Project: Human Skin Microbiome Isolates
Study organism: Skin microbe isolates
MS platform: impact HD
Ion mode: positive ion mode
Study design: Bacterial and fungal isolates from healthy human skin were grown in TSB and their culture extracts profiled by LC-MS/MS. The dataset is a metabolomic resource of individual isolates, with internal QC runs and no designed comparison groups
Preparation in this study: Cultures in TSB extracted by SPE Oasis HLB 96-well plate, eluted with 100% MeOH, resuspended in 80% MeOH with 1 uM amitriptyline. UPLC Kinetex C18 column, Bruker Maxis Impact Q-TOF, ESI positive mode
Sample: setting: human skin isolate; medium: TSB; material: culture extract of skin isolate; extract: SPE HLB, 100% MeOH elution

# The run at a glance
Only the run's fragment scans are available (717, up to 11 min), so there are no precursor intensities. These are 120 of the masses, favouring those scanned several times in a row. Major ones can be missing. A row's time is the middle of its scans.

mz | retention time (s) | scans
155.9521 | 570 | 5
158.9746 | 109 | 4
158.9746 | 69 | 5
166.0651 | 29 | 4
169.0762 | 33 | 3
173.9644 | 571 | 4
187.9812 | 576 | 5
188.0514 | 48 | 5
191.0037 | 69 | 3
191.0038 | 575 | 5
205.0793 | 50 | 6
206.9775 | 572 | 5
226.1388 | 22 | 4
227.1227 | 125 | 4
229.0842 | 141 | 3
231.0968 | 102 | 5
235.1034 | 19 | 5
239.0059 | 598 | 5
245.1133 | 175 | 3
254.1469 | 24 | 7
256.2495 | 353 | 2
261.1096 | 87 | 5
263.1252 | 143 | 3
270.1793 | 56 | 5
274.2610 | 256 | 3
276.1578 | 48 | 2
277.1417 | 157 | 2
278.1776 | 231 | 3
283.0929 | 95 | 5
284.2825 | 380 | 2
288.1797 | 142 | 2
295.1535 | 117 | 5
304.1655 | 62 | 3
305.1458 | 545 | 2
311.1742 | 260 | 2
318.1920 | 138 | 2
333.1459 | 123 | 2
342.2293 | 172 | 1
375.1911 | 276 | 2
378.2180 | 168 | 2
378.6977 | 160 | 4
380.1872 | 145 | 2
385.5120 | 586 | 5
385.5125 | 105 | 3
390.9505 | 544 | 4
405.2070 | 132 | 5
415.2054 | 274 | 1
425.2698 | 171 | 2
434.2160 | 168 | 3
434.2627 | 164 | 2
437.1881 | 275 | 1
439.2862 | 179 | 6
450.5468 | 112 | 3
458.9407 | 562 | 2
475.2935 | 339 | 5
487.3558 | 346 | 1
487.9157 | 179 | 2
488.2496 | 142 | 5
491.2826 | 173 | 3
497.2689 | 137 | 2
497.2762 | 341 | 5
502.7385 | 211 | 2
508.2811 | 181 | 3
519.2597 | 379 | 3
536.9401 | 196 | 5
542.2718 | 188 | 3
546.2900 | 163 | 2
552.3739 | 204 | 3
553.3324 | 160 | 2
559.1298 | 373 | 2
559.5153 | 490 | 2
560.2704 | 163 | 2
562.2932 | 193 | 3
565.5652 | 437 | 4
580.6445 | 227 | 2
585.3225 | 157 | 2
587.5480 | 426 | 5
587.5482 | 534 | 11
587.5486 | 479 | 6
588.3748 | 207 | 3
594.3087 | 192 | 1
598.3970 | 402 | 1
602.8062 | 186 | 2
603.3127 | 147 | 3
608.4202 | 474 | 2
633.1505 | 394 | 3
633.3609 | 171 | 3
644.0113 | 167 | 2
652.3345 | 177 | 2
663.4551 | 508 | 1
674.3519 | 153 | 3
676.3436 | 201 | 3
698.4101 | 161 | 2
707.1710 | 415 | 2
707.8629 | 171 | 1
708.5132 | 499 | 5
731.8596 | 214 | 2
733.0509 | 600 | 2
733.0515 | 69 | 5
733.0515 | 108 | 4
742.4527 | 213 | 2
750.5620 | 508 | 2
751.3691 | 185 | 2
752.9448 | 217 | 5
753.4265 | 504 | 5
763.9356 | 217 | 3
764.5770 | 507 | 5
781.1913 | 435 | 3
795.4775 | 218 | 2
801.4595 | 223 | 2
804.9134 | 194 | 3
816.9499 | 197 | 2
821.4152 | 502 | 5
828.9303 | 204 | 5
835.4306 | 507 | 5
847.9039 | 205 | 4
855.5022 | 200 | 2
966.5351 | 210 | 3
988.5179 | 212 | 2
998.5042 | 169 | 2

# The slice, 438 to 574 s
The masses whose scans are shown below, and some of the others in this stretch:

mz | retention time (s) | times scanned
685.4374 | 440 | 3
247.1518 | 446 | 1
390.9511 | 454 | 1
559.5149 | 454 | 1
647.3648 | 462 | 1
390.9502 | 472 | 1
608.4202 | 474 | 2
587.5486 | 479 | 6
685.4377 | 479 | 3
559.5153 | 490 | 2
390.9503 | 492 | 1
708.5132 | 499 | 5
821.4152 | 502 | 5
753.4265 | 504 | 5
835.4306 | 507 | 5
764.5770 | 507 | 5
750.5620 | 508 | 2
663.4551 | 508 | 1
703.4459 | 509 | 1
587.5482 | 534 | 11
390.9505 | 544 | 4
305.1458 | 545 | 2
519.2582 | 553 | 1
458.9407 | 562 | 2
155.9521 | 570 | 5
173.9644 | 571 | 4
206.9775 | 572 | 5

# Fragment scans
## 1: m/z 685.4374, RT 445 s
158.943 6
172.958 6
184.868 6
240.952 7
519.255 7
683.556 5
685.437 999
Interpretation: Ion formula C42H63NaO4P+; adduct and structure open. Another ion of the same compound would help confirm this.

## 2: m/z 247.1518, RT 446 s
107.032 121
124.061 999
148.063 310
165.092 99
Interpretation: No confident formula. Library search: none.

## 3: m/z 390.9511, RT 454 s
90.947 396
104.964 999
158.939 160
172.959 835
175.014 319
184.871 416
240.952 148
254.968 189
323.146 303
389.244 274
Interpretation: Reads as inorganic or metal-containing ion.

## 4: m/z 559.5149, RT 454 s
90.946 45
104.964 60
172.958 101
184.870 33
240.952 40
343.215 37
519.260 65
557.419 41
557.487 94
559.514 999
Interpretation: Reads as inorganic or metal-containing ion.

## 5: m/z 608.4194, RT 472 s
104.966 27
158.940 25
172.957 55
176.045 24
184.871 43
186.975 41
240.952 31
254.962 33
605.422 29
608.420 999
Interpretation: Tentative composition C31H64NO6P2+. This scan alone may not settle the call.

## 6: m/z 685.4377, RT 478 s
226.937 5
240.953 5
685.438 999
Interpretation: Ion formula C42H63NaO4P+; adduct and structure open. Another ion of the same compound would help confirm this.

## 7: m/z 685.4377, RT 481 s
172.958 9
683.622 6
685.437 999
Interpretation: Ion formula C42H63NaO4P+; adduct and structure open. Another ion of the same compound would help confirm this.

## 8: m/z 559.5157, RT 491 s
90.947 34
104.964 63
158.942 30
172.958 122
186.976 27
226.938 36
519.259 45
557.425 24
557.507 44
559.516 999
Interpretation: Reads as inorganic or metal-containing ion.

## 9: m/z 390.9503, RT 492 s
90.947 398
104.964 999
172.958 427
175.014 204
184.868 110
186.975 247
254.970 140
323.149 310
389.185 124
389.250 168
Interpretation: Reads as inorganic or metal-containing ion.

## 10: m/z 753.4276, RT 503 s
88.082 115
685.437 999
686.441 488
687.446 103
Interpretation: Ranked ion formulas (unconfirmed): C40H67O9P2+ 0.09. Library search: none.

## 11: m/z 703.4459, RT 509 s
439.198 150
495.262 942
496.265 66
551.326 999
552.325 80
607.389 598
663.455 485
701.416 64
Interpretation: Tentative composition C42H65NaO5P+.
Assigned peaks: 663.455 C42H64O4P+ | 551.326 C32H49NaO4P+ | 495.262 C28H41NaO4P+

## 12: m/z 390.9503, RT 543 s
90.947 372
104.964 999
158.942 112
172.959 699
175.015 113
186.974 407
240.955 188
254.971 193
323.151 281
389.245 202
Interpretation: Reads as inorganic or metal-containing ion.

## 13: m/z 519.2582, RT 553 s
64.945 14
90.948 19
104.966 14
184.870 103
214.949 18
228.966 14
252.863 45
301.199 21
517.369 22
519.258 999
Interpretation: Tentative composition C27H34F3N4O3+. This scan alone may not settle the call.

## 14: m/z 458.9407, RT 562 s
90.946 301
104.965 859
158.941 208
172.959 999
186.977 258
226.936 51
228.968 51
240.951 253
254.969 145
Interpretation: Reads as inorganic or metal-containing ion.

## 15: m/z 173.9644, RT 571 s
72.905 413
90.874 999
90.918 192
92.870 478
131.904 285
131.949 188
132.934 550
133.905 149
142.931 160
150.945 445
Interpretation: Reads as inorganic or metal-containing ion.

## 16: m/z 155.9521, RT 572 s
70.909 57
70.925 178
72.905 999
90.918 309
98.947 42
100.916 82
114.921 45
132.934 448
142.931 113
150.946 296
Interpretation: Reads as inorganic or metal-containing ion.

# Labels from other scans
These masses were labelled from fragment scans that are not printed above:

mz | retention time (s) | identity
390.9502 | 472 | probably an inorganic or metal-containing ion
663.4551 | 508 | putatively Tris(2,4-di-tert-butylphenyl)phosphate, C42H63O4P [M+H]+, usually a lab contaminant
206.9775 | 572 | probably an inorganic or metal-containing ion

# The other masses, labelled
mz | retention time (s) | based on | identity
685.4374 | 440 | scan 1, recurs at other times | probably C42H63NaO4P+ (perhaps background, or a peak's tail)
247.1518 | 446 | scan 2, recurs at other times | unassigned (perhaps background, or a peak's tail)
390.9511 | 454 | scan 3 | probably an inorganic or metal-containing ion
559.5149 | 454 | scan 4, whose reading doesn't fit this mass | unassigned
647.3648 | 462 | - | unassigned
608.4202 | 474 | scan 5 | tentatively C31H64NO6P2+
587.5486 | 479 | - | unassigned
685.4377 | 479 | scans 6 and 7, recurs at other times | probably C42H63NaO4P+ (perhaps background, or a peak's tail)
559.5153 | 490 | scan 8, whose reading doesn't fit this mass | unassigned
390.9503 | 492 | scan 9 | probably an inorganic or metal-containing ion
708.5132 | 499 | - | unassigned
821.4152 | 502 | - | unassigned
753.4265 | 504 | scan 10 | unassigned
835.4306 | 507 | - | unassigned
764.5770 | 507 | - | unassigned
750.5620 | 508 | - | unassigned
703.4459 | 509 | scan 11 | tentatively C42H65NaO5P+
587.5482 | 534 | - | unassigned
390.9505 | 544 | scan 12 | probably an inorganic or metal-containing ion
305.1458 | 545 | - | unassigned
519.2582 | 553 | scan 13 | tentatively C27H34F3N4O3+
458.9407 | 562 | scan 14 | probably an inorganic or metal-containing ion
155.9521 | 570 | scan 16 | probably an inorganic or metal-containing ion
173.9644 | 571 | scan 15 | probably an inorganic or metal-containing ion